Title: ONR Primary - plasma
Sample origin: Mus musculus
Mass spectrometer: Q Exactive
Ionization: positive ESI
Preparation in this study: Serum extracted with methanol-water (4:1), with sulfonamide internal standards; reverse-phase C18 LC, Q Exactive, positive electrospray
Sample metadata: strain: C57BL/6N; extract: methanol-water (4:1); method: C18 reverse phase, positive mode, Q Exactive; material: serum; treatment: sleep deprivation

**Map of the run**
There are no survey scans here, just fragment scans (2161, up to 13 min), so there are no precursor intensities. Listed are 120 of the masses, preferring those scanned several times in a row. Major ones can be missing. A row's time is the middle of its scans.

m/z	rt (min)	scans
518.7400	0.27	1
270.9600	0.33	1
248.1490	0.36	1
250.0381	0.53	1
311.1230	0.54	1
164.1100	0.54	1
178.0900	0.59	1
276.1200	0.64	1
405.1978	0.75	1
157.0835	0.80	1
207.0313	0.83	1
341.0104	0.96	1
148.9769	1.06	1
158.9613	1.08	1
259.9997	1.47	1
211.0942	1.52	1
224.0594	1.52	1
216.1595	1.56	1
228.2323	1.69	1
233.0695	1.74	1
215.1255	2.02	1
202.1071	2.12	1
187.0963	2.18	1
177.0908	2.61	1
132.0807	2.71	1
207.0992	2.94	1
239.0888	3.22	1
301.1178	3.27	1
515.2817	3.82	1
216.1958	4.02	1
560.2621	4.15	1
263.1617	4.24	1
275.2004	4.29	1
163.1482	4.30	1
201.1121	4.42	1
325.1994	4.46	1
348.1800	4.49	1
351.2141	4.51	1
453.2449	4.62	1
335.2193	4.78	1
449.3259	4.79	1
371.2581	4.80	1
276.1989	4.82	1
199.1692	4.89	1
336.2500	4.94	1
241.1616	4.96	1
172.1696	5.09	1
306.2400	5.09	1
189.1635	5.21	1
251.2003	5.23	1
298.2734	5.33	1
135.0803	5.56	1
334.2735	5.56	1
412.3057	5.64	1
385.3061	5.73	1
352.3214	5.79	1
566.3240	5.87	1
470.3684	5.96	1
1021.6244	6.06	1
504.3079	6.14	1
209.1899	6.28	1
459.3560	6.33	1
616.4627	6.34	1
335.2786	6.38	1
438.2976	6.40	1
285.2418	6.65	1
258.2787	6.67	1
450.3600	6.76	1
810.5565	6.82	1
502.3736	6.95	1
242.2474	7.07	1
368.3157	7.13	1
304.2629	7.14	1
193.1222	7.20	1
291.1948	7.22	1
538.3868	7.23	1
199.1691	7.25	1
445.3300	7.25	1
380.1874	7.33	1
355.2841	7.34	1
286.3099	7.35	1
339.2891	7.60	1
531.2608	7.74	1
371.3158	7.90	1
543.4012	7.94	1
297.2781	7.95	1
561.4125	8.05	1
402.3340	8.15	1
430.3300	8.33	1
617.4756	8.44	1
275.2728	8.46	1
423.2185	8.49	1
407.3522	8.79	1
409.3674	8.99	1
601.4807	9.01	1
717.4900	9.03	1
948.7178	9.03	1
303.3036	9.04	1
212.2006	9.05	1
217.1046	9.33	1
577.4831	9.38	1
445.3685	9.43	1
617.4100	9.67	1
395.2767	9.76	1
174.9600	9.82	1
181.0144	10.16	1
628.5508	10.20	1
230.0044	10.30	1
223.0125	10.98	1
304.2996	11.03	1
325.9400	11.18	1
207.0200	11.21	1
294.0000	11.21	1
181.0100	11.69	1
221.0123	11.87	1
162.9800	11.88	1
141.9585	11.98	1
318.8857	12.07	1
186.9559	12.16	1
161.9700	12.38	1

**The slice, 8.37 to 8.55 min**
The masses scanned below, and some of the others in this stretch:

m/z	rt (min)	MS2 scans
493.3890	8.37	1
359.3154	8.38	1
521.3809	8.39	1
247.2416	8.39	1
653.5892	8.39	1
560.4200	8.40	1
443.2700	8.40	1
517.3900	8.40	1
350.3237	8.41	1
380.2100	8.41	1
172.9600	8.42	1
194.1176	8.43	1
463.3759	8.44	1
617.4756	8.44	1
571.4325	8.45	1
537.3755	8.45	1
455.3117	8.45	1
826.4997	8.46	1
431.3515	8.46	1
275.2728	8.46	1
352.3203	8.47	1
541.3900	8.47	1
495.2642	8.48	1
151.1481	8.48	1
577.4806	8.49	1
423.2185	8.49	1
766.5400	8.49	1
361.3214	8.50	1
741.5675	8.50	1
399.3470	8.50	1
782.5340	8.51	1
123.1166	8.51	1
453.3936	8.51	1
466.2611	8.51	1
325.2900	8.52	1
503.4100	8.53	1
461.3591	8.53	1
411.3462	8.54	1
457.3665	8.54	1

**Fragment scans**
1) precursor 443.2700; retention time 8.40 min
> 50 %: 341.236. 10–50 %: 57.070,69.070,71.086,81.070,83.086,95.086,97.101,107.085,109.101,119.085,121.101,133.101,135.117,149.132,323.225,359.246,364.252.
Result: Fragments with one fitting formula: 149.132 C11H17+, 135.117 C10H15+, 133.101 C10H13+, 121.101 C9H13+, 119.085 C9H11+, 109.101 C8H13+, 107.085 C8H11+, 97.101 C7H13+, 95.086 C7H11+, 83.086 C6H11+, 81.070 C6H9+, 71.086 C5H11+, 69.070 C5H9+, 57.070 C4H9+. Candidate ion formulas, none certain: C29H35N2O2+ 0.44.

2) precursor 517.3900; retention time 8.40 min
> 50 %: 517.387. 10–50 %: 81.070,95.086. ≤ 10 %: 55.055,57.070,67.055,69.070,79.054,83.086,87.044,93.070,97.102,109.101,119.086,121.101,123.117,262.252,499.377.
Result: Fragments with one fitting formula: 123.117 C9H15+, 121.101 C9H13+, 119.086 C9H11+, 109.101 C8H13+, 97.102 C7H13+, 95.086 C7H11+, 93.070 C7H9+, 87.044 C4H7O2+, 83.086 C6H11+, 81.070 C6H9+, 79.054 C6H7+, 69.070 C5H9+, 67.055 C5H7+, 57.070 C4H9+, 55.055 C4H7+.

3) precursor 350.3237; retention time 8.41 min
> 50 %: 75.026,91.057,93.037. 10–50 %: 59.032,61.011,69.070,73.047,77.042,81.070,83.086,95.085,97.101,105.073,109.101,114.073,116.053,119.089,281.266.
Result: Fragments with one fitting formula: 109.101 C8H13+, 97.101 C7H13+, 95.085 C7H11+, 83.086 C6H11+, 81.070 C6H9+, 69.070 C5H9+.

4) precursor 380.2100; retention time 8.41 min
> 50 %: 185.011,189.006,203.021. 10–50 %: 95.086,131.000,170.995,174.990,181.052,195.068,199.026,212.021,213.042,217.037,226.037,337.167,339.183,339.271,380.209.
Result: Reads as metal adduct ion.

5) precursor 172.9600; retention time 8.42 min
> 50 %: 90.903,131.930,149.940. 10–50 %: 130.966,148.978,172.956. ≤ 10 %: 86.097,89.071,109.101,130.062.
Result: Reads as inorganic or metal-containing ion.

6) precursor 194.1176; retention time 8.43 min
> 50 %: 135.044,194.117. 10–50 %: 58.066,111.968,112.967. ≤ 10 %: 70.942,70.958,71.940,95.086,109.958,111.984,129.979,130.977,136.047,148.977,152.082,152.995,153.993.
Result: Tentatively (4-carboxyphenyl)methyl-trimethylazanium, C[N+](C)(C)Cc1ccc(C(=O)O)cc1 (C11H16NO2, [M]+).

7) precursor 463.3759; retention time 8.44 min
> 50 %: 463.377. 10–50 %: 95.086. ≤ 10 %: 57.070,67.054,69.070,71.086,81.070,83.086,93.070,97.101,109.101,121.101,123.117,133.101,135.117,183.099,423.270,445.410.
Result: Fragments with one fitting formula: 135.117 C10H15+, 133.101 C10H13+, 123.117 C9H15+, 121.101 C9H13+, 109.101 C8H13+, 97.101 C7H13+, 95.086 C7H11+, 93.070 C7H9+, 83.086 C6H11+, 81.070 C6H9+, 71.086 C5H11+, 69.070 C5H9+, 67.054 C5H7+, 57.070 C4H9+.

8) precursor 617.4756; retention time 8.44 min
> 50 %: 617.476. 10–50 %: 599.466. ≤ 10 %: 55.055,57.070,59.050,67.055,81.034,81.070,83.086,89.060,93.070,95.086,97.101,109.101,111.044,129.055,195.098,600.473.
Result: Ion formula probably C36H66NaO6+. The call may need more than this one scan.
Peaks:
- m/z 617.476 C36H66NaO6+ (precursor)
- m/z 600.473 C36H65NaO5+•
- m/z 599.466 C36H64NaO5+ (H2O lost)
- m/z 195.098 C9H16NaO3+
- m/z 129.055 C6H9O3+
- m/z 111.044 C6H7O2+
- m/z 109.101 C8H13+
- m/z 97.101 C7H13+
- m/z 95.086 C7H11+
- m/z 93.070 C7H9+
- m/z 83.086 C6H11+
- m/z 81.070 C6H9+
- m/z 81.034 C5H5O+
- m/z 67.055 C5H7+
- m/z 59.050 C3H7O+
- m/z 57.070 C4H9+
- m/z 55.055 C4H7+

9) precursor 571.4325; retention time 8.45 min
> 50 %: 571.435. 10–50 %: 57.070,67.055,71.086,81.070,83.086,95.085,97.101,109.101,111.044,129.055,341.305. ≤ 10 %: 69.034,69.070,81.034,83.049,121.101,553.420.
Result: Candidate ion formulas, none certain: C31H59N2O7+ 0.53. If right, neutral C31H58N2O7, [M+H]+. Assuming C31H59N2O7+: fragments: 553.420 C31H57N2O6+, 341.305 C21H41O3+, 129.055 C6H9O3+, 121.101 C9H13+, 111.044 C6H7O2+, 109.101 C8H13+, 97.101 C7H13+, 95.085 C7H11+, 83.086 C6H11+, 83.049 C5H7O+, 81.070 C6H9+, 81.034 C5H5O+, 71.086 C5H11+, 69.070 C5H9+, 69.034 C4H5O+, 67.055 C5H7+, 57.070 C4H9+.

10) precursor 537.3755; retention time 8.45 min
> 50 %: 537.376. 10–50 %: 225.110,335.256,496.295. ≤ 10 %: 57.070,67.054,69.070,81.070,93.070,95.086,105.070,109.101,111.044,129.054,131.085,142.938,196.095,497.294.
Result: Likely formula C29H54O7 ([M+Na]+, ion C29H54NaO7+).
Peaks:
- m/z 537.376 C29H54NaO7+ (precursor)
- m/z 335.256 C19H36NaO3+
- m/z 225.110 C10H18NaO4+
- m/z 131.085 C10H11+
- m/z 129.054 C6H9O3+
- m/z 111.044 C6H7O2+
- m/z 109.101 C8H13+
- m/z 105.070 C8H9+
- m/z 95.086 C7H11+
- m/z 93.070 C7H9+
- m/z 81.070 C6H9+
- m/z 69.070 C5H9+
- m/z 67.054 C5H7+
- m/z 57.070 C4H9+
Candidates for C29H54O7 [M+Na]+, with the chance of each:
- CCCCCCCCC(O)C(CCCCCCCC(=O)OC)OC(=O)CCCCCCCCC(=O)O (9%)
- other (91%)

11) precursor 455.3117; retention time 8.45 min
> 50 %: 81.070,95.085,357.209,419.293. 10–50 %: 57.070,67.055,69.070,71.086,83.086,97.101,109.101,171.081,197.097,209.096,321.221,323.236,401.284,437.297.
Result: Fragments with one fitting formula: 109.101 C8H13+, 97.101 C7H13+, 95.085 C7H11+, 83.086 C6H11+, 81.070 C6H9+, 71.086 C5H11+, 69.070 C5H9+, 67.055 C5H7+, 57.070 C4H9+.

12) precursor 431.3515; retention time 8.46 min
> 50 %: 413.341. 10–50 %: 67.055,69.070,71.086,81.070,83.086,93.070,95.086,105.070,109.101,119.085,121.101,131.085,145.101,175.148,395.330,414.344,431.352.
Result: Composition C28H47O3+; not identified further.
Peaks:
- m/z 431.352 C28H47O3+ (precursor)
- m/z 413.341 C28H45O2+ (H2O lost)
- m/z 395.330 C28H43O+ (2 H2O lost)
- m/z 175.148 C13H19+
- m/z 145.101 C11H13+
- m/z 131.085 C10H11+
- m/z 121.101 C9H13+
- m/z 119.085 C9H11+
- m/z 109.101 C8H13+
- m/z 105.070 C8H9+
- m/z 95.086 C7H11+
- m/z 93.070 C7H9+
- m/z 83.086 C6H11+
- m/z 81.070 C6H9+
- m/z 71.086 C5H11+
- m/z 69.070 C5H9+
- m/z 67.055 C5H7+

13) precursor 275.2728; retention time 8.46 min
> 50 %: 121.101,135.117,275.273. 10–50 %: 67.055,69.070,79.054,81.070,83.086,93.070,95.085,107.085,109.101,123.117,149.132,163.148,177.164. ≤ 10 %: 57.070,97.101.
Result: Composition C20H35+; not identified further.
Peaks:
- m/z 275.273 C20H35+ (precursor)
- m/z 177.164 C13H21+ (C7H14 lost)
- m/z 163.148 C12H19+
- m/z 149.132 C11H17+
- m/z 135.117 C10H15+
- m/z 123.117 C9H15+
- m/z 121.101 C9H13+
- m/z 109.101 C8H13+
- m/z 107.085 C8H11+
- m/z 97.101 C7H13+
- m/z 95.085 C7H11+
- m/z 93.070 C7H9+
- m/z 83.086 C6H11+
- m/z 81.070 C6H9+
- m/z 79.054 C6H7+
- m/z 69.070 C5H9+
- m/z 67.055 C5H7+
- m/z 57.070 C4H9+

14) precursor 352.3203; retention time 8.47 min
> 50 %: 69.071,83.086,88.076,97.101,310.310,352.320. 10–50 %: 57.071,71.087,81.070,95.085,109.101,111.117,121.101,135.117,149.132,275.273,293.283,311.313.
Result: Likely formula C22H41NO2 ([M+H]+, ion C22H42NO2+). A better scan would help confirm this.
Peaks:
- m/z 352.320 C22H42NO2+ (precursor)
- m/z 310.310 C20H40NO+ (C2H2O lost)
- m/z 293.283 C20H37O+ (C2H5NO lost)
- m/z 275.273 C20H35+ (C2H7NO2 lost)
- m/z 149.132 C11H17+
- m/z 135.117 C10H15+
- m/z 121.101 C9H13+
- m/z 111.117 C8H15+
- m/z 109.101 C8H13+
- m/z 97.101 C7H13+
- m/z 95.085 C7H11+
- m/z 88.076 C4H10NO+
- m/z 83.086 C6H11+
- m/z 81.070 C6H9+
- m/z 71.087 C5H11+
- m/z 69.071 C5H9+

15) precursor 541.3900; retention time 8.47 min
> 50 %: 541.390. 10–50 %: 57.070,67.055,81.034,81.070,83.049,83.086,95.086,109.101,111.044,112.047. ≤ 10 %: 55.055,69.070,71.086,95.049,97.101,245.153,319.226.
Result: Fragments with one fitting formula: 111.044 C6H7O2+, 109.101 C8H13+, 97.101 C7H13+, 95.086 C7H11+, 95.049 C6H7O+, 83.086 C6H11+, 83.049 C5H7O+, 81.070 C6H9+, 81.034 C5H5O+, 71.086 C5H11+, 69.070 C5H9+, 67.055 C5H7+, 57.070 C4H9+, 55.055 C4H7+. Candidate ion formulas, none certain: C34H53O5+ 0.22.

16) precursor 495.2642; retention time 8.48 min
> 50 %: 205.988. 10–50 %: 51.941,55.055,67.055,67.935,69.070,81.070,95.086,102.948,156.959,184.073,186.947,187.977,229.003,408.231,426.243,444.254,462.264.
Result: Fragments with one fitting formula: 95.086 C7H11+, 81.070 C6H9+, 69.070 C5H9+, 67.055 C5H7+, 55.055 C4H7+.

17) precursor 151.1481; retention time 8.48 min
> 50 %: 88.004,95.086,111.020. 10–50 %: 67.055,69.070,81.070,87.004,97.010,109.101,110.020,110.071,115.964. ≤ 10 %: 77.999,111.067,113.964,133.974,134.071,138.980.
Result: Ion formula probably C11H19+. The call may need more than this one scan. Some main peaks are unassigned, so the spectrum may be mixed.

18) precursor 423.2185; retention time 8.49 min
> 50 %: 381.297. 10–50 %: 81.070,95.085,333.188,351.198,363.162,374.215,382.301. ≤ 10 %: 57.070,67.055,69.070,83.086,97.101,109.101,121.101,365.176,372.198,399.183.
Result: Fragments with one fitting formula: 121.101 C9H13+, 109.101 C8H13+, 97.101 C7H13+, 95.085 C7H11+, 83.086 C6H11+, 81.070 C6H9+, 69.070 C5H9+, 67.055 C5H7+, 57.070 C4H9+.

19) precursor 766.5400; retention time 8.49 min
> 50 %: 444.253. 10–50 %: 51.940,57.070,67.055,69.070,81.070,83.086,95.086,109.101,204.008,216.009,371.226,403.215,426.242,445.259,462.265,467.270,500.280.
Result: Fragments with one fitting formula: 109.101 C8H13+, 95.086 C7H11+, 83.086 C6H11+, 81.070 C6H9+, 69.070 C5H9+, 67.055 C5H7+, 57.070 C4H9+.

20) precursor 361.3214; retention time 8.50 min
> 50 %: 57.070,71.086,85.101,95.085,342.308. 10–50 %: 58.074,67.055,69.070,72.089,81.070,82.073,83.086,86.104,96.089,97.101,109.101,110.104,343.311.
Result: Fragments with one fitting formula: 109.101 C8H13+, 97.101 C7H13+, 95.085 C7H11+, 85.101 C6H13+, 83.086 C6H11+, 81.070 C6H9+, 71.086 C5H11+, 69.070 C5H9+, 67.055 C5H7+, 57.070 C4H9+.

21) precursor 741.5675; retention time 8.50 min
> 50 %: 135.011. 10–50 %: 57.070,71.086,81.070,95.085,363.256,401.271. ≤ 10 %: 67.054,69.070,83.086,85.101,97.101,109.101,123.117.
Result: Fragments with one fitting formula: 109.101 C8H13+, 97.101 C7H13+, 95.085 C7H11+, 85.101 C6H13+, 83.086 C6H11+, 81.070 C6H9+, 71.086 C5H11+, 57.070 C4H9+.

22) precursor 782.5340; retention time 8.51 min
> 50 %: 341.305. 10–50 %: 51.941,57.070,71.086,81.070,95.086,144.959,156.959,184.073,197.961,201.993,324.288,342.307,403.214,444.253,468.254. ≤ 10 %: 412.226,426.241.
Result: Ion formula probably C43H77NO9P+.
Peaks:
- m/z 426.241 C22H37NO5P+
- m/z 403.214 C26H29NO3+•
- m/z 341.305 C21H41O3+
- m/z 324.288 C20H38NO2+
- m/z 184.073 C5H15NO4P+
- m/z 95.086 C7H11+
- m/z 81.070 C6H9+
- m/z 71.086 C5H11+
- m/z 57.070 C4H9+

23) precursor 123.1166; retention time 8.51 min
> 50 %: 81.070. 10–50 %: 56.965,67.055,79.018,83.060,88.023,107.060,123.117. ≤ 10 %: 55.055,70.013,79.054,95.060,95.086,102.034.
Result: Composition C9H15+; not identified further.
Peaks:
- m/z 123.117 C9H15+ (precursor)
- m/z 95.086 C7H11+ (C2H4 lost)
- m/z 81.070 C6H9+ (C3H6 lost)
- m/z 79.054 C6H7+ (C3H8 lost)
- m/z 67.055 C5H7+ (C4H8 lost)
- m/z 55.055 C4H7+ (C5H8 lost)

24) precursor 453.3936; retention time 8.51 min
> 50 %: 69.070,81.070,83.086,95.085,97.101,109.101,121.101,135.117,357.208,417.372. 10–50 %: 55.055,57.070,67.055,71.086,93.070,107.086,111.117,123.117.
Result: Ion formula probably C28H53O4+.
Peaks:
- m/z 417.372 C28H49O2+ (2 H2O lost)
- m/z 135.117 C10H15+
- m/z 123.117 C9H15+
- m/z 121.101 C9H13+
- m/z 111.117 C8H15+
- m/z 109.101 C8H13+
- m/z 107.086 C8H11+
- m/z 97.101 C7H13+
- m/z 95.085 C7H11+
- m/z 93.070 C7H9+
- m/z 83.086 C6H11+
- m/z 81.070 C6H9+
- m/z 71.086 C5H11+
- m/z 69.070 C5H9+
- m/z 67.055 C5H7+
- m/z 57.070 C4H9+
- m/z 55.055 C4H7+

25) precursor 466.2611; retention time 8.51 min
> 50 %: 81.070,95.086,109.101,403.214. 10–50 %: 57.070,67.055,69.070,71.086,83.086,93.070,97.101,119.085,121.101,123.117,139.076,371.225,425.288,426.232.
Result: Fragments with one fitting formula: 139.076 C8H11O2+, 123.117 C9H15+, 121.101 C9H13+, 119.085 C9H11+, 109.101 C8H13+, 97.101 C7H13+, 95.086 C7H11+, 93.070 C7H9+, 83.086 C6H11+, 81.070 C6H9+, 71.086 C5H11+, 69.070 C5H9+, 67.055 C5H7+, 57.070 C4H9+.

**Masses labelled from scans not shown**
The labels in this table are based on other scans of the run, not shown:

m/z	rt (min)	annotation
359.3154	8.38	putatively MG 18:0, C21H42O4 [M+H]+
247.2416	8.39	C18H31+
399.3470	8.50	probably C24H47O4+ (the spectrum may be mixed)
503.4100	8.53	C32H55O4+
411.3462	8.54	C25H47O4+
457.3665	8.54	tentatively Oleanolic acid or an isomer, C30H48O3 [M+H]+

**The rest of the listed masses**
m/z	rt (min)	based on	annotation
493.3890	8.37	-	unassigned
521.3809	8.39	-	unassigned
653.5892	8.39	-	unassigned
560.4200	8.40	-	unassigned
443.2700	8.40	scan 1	unassigned
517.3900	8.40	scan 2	unassigned
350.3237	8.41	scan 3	unassigned
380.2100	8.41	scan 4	probably a metal adduct ion
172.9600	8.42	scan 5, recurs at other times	probably an inorganic or metal-containing ion (perhaps background, or a peak's tail)
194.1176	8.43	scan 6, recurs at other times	tentatively (4-carboxyphenyl)methyl-trimethylazanium, C11H16NO2 [M]+, usually a lab contaminant (perhaps background, or a peak's tail)
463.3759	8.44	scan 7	unassigned
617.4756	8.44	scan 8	tentatively C36H66NaO6+
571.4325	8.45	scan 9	unassigned
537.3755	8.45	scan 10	probably C29H54O7 [M+Na]+
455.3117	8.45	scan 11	unassigned
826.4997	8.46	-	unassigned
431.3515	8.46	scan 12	C28H47O3+
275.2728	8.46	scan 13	C20H35+
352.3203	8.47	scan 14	probably C22H41NO2 [M+H]+
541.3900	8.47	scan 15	unassigned
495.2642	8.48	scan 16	unassigned
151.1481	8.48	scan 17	tentatively C11H19+ (the spectrum may be mixed)
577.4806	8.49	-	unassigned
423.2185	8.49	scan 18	unassigned
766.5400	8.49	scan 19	unassigned
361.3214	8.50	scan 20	unassigned
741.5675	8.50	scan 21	unassigned
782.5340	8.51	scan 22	tentatively C43H77NO9P+
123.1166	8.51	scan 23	C9H15+
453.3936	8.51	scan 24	tentatively C28H53O4+
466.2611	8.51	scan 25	unassigned
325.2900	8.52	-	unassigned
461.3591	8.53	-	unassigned